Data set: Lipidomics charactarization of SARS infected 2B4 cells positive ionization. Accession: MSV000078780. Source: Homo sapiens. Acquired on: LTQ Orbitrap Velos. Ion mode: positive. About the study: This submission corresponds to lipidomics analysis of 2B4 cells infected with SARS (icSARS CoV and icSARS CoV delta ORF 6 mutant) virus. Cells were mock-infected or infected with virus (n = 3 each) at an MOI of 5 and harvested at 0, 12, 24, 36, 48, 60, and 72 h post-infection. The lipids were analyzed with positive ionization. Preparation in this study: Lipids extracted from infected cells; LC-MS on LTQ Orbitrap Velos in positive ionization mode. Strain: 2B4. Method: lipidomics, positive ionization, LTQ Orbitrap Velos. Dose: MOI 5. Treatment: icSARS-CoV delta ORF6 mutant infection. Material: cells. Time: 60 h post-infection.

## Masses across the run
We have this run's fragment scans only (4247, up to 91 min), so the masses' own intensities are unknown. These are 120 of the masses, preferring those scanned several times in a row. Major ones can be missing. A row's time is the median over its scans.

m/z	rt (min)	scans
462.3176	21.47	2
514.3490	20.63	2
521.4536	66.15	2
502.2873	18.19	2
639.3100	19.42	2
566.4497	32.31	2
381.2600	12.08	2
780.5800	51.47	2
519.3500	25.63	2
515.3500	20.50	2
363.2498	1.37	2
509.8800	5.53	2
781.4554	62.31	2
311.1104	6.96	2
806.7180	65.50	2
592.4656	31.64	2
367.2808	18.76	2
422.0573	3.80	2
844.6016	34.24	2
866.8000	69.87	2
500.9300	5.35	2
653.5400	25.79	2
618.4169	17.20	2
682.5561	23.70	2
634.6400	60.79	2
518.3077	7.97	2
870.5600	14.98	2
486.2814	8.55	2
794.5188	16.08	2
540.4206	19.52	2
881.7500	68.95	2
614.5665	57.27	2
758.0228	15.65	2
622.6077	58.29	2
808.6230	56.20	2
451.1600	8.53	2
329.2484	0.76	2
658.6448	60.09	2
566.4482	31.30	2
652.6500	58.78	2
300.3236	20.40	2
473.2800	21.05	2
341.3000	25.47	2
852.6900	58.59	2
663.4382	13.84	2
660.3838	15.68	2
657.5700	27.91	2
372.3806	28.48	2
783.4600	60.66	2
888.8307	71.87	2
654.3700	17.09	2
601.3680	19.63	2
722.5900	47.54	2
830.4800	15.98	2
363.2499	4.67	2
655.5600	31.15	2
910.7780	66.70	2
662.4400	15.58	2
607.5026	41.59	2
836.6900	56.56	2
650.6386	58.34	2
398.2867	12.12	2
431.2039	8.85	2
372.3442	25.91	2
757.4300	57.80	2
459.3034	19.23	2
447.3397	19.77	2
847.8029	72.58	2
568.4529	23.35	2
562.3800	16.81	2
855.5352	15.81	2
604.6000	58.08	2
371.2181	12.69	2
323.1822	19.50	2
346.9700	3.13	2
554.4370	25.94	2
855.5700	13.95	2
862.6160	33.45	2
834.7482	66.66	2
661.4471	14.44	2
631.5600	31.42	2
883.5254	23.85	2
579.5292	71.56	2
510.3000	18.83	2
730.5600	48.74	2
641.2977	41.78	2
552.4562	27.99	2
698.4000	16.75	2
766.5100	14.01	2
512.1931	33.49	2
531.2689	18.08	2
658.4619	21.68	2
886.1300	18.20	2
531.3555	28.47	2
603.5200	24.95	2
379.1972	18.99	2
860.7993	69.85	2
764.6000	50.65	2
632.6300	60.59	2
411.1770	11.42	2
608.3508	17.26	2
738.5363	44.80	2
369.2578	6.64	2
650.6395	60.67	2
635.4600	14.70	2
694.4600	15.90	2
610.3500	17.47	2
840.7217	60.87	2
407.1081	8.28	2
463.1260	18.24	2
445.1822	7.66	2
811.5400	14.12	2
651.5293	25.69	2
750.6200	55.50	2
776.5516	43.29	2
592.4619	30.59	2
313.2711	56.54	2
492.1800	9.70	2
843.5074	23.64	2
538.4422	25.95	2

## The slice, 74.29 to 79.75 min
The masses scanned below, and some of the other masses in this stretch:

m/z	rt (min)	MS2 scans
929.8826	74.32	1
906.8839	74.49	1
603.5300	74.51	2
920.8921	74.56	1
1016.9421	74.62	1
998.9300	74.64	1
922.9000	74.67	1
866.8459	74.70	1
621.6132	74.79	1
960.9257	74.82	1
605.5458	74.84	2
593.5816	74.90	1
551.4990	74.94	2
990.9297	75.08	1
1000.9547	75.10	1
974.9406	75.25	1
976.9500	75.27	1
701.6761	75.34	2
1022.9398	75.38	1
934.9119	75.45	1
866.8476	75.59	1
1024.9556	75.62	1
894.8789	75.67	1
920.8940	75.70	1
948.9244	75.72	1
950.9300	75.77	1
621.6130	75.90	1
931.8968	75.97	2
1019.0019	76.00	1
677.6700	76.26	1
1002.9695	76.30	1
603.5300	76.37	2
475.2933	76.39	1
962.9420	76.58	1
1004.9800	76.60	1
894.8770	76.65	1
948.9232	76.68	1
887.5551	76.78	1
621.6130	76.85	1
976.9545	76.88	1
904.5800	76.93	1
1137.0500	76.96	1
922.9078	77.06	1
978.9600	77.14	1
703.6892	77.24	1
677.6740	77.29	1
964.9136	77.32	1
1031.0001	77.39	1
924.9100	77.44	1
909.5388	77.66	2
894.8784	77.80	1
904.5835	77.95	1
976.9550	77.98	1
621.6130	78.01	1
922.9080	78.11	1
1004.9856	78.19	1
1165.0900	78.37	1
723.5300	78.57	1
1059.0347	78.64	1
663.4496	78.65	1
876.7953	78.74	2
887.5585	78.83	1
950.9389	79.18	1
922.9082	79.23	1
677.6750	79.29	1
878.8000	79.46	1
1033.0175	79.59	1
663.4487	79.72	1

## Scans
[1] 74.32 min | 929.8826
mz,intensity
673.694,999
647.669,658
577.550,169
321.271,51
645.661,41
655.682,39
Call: Tentative composition C61H117O5+. This scan alone may not settle the call. Some main peaks are unassigned, so the spectrum may be mixed.

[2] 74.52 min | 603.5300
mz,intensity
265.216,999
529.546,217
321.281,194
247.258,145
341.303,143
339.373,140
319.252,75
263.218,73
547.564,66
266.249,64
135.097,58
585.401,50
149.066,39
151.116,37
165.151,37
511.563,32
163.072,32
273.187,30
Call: Tentative composition C39H71O4+.

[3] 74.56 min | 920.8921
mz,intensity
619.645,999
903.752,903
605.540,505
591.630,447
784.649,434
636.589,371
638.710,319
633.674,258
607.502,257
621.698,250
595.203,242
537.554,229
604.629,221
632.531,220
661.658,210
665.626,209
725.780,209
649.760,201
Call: Tentative composition C59H118NO5+. This scan alone may not settle the call.

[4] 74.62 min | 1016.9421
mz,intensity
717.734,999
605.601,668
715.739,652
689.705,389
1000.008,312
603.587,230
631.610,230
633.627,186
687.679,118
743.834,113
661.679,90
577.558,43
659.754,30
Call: Tentative composition C65H124NO6+. What was isolated is the M+2 isotope of that ion.

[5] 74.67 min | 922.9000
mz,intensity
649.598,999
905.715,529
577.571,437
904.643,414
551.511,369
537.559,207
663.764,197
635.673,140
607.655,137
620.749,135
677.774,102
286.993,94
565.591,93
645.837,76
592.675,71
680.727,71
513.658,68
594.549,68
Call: Tentative composition C59H118NO5+. What was isolated is the M+2 isotope of that ion.

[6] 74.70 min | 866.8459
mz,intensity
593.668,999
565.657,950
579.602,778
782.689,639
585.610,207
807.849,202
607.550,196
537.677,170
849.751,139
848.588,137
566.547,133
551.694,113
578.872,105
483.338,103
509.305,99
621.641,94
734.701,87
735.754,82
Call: Tentative composition C55H112NO5+. This scan alone may not settle the call.

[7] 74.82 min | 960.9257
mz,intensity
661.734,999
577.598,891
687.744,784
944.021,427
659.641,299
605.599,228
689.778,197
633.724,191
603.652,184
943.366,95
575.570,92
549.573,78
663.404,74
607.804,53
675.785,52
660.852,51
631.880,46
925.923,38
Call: Tentative composition C62H122NO5+. This scan alone may not settle the call.

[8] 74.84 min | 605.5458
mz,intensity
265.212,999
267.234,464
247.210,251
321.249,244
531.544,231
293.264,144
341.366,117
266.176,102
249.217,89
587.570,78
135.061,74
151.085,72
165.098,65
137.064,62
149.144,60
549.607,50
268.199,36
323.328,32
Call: Ion formula C39H73O4+; adduct and structure open. This scan alone may not settle the call.

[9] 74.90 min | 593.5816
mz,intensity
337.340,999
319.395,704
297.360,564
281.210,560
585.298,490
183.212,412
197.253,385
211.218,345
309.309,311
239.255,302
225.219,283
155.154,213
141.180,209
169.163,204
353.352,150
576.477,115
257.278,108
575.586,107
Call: Tentative composition C39H77O3+. This scan alone may not settle the call. Some main peaks are unassigned, so the spectrum may be mixed.

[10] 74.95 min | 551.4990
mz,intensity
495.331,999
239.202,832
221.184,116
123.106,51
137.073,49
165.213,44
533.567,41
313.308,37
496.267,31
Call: Ion formula C35H67O4+; adduct and structure open. This scan alone may not settle the call.

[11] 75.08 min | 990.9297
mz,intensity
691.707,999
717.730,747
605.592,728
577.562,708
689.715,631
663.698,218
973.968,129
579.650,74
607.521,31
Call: Tentative composition C63H124NO6+. This scan alone may not settle the call.

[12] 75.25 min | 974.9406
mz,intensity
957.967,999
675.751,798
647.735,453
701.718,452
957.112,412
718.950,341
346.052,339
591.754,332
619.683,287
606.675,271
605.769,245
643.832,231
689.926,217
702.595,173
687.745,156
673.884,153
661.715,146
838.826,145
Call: Tentative composition C63H124NO5+. This scan alone may not settle the call.

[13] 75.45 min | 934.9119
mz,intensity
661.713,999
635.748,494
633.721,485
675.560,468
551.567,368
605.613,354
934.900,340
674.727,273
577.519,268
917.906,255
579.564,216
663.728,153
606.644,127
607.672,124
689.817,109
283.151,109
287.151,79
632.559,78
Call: Tentative composition C60H120NO5+. This scan alone may not settle the call.

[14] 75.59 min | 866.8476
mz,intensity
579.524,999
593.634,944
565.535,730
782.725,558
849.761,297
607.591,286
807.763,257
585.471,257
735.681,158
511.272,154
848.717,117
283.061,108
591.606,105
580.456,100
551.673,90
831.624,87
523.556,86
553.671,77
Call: Tentative composition C55H112NO5+. Some main peaks are unassigned, so the spectrum may be mixed.

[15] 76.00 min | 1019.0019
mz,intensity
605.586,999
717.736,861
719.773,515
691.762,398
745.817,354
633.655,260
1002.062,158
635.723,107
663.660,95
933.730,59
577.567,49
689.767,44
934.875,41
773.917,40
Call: Tentative composition C66H132NO5+.

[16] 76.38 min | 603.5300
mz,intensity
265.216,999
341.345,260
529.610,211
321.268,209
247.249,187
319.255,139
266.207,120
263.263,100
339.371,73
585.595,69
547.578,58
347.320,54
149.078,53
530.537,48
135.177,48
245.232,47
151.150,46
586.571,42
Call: Tentative composition C39H71O4+.

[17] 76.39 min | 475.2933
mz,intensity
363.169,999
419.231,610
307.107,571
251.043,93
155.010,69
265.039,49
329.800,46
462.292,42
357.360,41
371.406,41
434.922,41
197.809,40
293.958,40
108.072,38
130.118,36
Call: Tentative composition C28H44O4P+. This spectrum alone may not be enough to confirm it. Confidence 0.77.
Candidates for C28H43O4P [M+H]+, with the chance of each:
  bis(2,4-ditert-butylphenyl) hydrogen phosphate, CC(C)(C)c1ccc(OP(=O)(O)Oc2ccc(C(C)(C)C)cc2C(C)(C)C)c(C(C)(C)C)c1, p=0.25
  bis(3,5-ditert-butyl-4-hydroxyphenyl)phosphinic acid, CC(C)(C)c1cc(P(=O)(O)c2cc(C(C)(C)C)c(O)c(C(C)(C)C)c2)cc(C(C)(C)C)c1O, p=0.04
  CC(C)(C)c1cc(-c2cc(C(C)(C)C)cc(C(C)(C)C)c2OP(O)O)c(O)c(C(C)(C)C)c1, p=0.04
  bis(3,5-ditert-butylphenyl) hydrogen phosphate, CC(C)(C)c1cc(OP(=O)(O)Oc2cc(C(C)(C)C)cc(C(C)(C)C)c2)cc(C(C)(C)C)c1, p=0.03
  CC(C)(C)c1cc(OPOc2cc(C(C)(C)C)c(O)c(C(C)(C)C)c2)cc(C(C)(C)C)c1O (in silico), p=0.03
  something else, p=0.61
Peak formulas, by exact mass:
  419.231 C24H36O4P+ (C4H8 lost)
  363.169 C20H28O4P+ (C8H16 lost)
  307.107 C16H20O4P+ (C12H24 lost)

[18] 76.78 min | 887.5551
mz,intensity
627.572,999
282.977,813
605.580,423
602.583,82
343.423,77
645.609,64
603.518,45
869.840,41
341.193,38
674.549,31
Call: Tentative composition C47H84O13P+. Confidence 0.83. Class: Glycerophospholipids. This scan alone may not settle the call.
Peak formulas, by exact mass:
  605.580 C40H77O3+
  603.518 C35H71O7+

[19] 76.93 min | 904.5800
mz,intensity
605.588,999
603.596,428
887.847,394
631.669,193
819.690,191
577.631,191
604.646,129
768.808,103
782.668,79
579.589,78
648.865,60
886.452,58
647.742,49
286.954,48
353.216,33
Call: Tentative composition C47H87NO13P+. This scan alone may not settle the call. Confidence 0.67.
Peak formulas, by exact mass:
  631.669 C44H87O+
  605.588 C43H75N+•

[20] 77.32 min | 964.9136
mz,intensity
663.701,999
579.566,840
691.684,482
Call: Tentative composition C61H122NO6+. This scan alone may not settle the call.

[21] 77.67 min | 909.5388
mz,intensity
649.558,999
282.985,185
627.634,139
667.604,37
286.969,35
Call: Tentative composition C49H82O13P+. This scan alone may not settle the call.

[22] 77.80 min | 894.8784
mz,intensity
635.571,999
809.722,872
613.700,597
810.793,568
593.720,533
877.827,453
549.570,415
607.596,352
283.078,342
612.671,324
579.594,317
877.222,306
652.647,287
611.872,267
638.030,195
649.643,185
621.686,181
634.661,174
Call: Tentative composition C57H116NO5+.

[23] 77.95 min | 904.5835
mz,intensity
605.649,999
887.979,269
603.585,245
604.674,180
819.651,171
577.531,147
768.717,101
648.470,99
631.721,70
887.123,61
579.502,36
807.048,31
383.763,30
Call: Tentative composition C47H87NO13P+.

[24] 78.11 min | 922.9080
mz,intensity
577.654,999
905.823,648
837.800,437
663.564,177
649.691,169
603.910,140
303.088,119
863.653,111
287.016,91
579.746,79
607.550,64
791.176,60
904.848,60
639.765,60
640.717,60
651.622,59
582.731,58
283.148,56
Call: Tentative composition C59H120NO5+. This scan alone may not settle the call.

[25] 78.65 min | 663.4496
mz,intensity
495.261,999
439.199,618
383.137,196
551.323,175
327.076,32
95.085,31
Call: Likely Tris(2,4-di-tert-butylphenyl)phosphate, CC(C)(C)c1ccc(OP(=O)(Oc2ccc(C(C)(C)C)cc2C(C)(C)C)Oc2ccc(C(C)(C)C)cc2C(C)(C)C)c(C(C)(C)C)c1 or a close isomer (C42H63O4P, [M+H]+). Confidence 0.83. Class: Organic phosphoric acids and derivatives.
Candidates for C42H63O4P [M+H]+, with the chance of each:
  Tris(2,4-di-tert-butylphenyl)phosphate, CC(C)(C)c1ccc(OP(=O)(Oc2ccc(C(C)(C)C)cc2C(C)(C)C)Oc2ccc(C(C)(C)C)cc2C(C)(C)C)c(C(C)(C)C)c1, p=0.43
  tris(3,5-ditert-butylphenyl) phosphate, CC(C)(C)c1cc(OP(=O)(Oc2cc(C(C)(C)C)cc(C(C)(C)C)c2)Oc2cc(C(C)(C)C)cc(C(C)(C)C)c2)cc(C(C)(C)C)c1, p=0.03
  something else, p=0.54
Peak formulas, by exact mass:
  551.323 C34H48O4P+ (C8H16 lost)
  495.261 C30H40O4P+ (C12H24 lost)
  439.199 C26H32O4P+
  383.137 C22H24O4P+

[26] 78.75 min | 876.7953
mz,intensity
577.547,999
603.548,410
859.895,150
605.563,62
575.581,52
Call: Ion formula C55H106NO6+; adduct and structure open. This scan alone may not settle the call.

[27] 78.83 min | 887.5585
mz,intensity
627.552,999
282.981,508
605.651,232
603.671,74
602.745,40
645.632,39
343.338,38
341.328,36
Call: C45H85NaO13P+; most likely C45H85O13P as [M+Na]+. No structure assigned. Confidence 0.90. Class: Glycerophospholipids. This scan alone may not settle the call.
Peak formulas, by exact mass:
  627.552 C38H75O6+
  282.981 C5H9NaO10P+

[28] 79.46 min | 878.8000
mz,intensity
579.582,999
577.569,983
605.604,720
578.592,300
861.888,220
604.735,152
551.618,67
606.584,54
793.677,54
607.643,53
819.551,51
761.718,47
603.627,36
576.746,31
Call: Tentative composition C55H106NO6+. What was isolated is the M+2 isotope of that ion.

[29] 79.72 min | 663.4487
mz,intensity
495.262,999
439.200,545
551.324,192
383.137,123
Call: Likely Tris(2,4-di-tert-butylphenyl)phosphate, CC(C)(C)c1ccc(OP(=O)(Oc2ccc(C(C)(C)C)cc2C(C)(C)C)Oc2ccc(C(C)(C)C)cc2C(C)(C)C)c(C(C)(C)C)c1 or a close isomer (C42H63O4P, [M+H]+). Confidence 0.83. Class: Organic phosphoric acids and derivatives.
Candidates for C42H63O4P [M+H]+, with the chance of each:
  Tris(2,4-di-tert-butylphenyl)phosphate, CC(C)(C)c1ccc(OP(=O)(Oc2ccc(C(C)(C)C)cc2C(C)(C)C)Oc2ccc(C(C)(C)C)cc2C(C)(C)C)c(C(C)(C)C)c1, p=0.43
  tris(3,5-ditert-butylphenyl) phosphate, CC(C)(C)c1cc(OP(=O)(Oc2cc(C(C)(C)C)cc(C(C)(C)C)c2)Oc2cc(C(C)(C)C)cc(C(C)(C)C)c2)cc(C(C)(C)C)c1, p=0.03
  something else, p=0.54
Peak formulas, by exact mass:
  551.324 C34H48O4P+ (C8H16 lost)
  495.262 C30H40O4P+ (C12H24 lost)
  439.200 C26H32O4P+
  383.137 C22H24O4P+

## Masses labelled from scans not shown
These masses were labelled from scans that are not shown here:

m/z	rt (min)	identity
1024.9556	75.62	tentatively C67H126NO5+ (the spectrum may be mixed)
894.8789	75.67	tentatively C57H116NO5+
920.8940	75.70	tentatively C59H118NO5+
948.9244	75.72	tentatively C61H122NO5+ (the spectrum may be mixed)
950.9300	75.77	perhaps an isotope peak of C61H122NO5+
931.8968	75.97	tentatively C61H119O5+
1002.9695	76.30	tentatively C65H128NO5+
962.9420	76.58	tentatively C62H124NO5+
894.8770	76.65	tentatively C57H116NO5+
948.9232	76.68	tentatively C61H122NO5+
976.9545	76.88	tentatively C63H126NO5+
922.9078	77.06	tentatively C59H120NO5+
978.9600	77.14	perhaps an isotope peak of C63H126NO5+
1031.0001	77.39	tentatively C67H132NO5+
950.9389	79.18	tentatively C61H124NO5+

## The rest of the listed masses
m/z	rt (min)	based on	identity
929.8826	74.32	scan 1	tentatively C61H117O5+ (the spectrum may be mixed)
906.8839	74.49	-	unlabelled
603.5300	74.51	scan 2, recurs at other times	tentatively C39H71O4+ (perhaps background, or a peak's tail)
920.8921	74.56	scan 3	tentatively C59H118NO5+
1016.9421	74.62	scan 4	perhaps an isotope peak of C65H124NO6+
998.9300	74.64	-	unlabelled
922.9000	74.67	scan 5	perhaps an isotope peak of C59H118NO5+
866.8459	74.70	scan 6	tentatively C55H112NO5+
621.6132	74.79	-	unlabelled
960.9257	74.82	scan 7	tentatively C62H122NO5+
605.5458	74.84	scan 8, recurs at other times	probably C39H73O4+ (perhaps background, or a peak's tail)
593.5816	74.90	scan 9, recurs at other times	tentatively C39H77O3+ (the spectrum may be mixed) (perhaps background, or a peak's tail)
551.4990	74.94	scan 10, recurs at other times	probably C35H67O4+ (perhaps background, or a peak's tail)
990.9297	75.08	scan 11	tentatively C63H124NO6+
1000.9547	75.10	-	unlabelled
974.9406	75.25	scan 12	tentatively C63H124NO5+
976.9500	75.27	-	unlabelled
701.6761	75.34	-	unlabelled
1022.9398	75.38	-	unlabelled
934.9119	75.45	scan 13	tentatively C60H120NO5+
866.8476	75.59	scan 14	tentatively C55H112NO5+ (the spectrum may be mixed)
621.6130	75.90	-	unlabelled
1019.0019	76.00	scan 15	tentatively C66H132NO5+
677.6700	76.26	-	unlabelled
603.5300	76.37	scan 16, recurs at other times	tentatively C39H71O4+ (perhaps background, or a peak's tail)
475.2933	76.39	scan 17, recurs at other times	tentatively C28H44O4P+ (perhaps background, or a peak's tail)
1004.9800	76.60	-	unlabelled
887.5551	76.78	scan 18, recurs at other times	tentatively C47H84O13P+ (perhaps background, or a peak's tail)
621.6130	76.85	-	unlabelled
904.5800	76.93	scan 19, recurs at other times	tentatively C47H87NO13P+ (perhaps background, or a peak's tail)
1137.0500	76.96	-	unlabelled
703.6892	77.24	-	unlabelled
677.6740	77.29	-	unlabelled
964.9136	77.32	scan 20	tentatively C61H122NO6+
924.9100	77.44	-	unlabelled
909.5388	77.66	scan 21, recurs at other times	tentatively C49H82O13P+ (perhaps background, or a peak's tail)
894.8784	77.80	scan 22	tentatively C57H116NO5+
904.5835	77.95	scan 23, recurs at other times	tentatively C47H87NO13P+ (perhaps background, or a peak's tail)
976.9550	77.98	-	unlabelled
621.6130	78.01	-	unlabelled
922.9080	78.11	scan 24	tentatively C59H120NO5+
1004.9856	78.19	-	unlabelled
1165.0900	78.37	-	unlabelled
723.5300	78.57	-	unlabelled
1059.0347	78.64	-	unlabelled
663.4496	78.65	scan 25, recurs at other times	likely Tris(2,4-di-tert-butylphenyl)phosphate or an isomer, C42H63O4P [M+H]+, usually a lab contaminant (perhaps background, or a peak's tail)
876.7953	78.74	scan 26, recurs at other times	probably C55H106NO6+ (perhaps background, or a peak's tail)
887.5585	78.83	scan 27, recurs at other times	probably C45H85O13P [M+Na]+ (perhaps background, or a peak's tail)
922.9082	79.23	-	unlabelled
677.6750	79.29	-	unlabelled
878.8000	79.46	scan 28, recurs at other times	perhaps an isotope peak of C55H106NO6+ (perhaps background, or a peak's tail)
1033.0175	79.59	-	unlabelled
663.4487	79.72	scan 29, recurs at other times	likely Tris(2,4-di-tert-butylphenyl)phosphate or an isomer, C42H63O4P [M+H]+, usually a lab contaminant (perhaps background, or a peak's tail)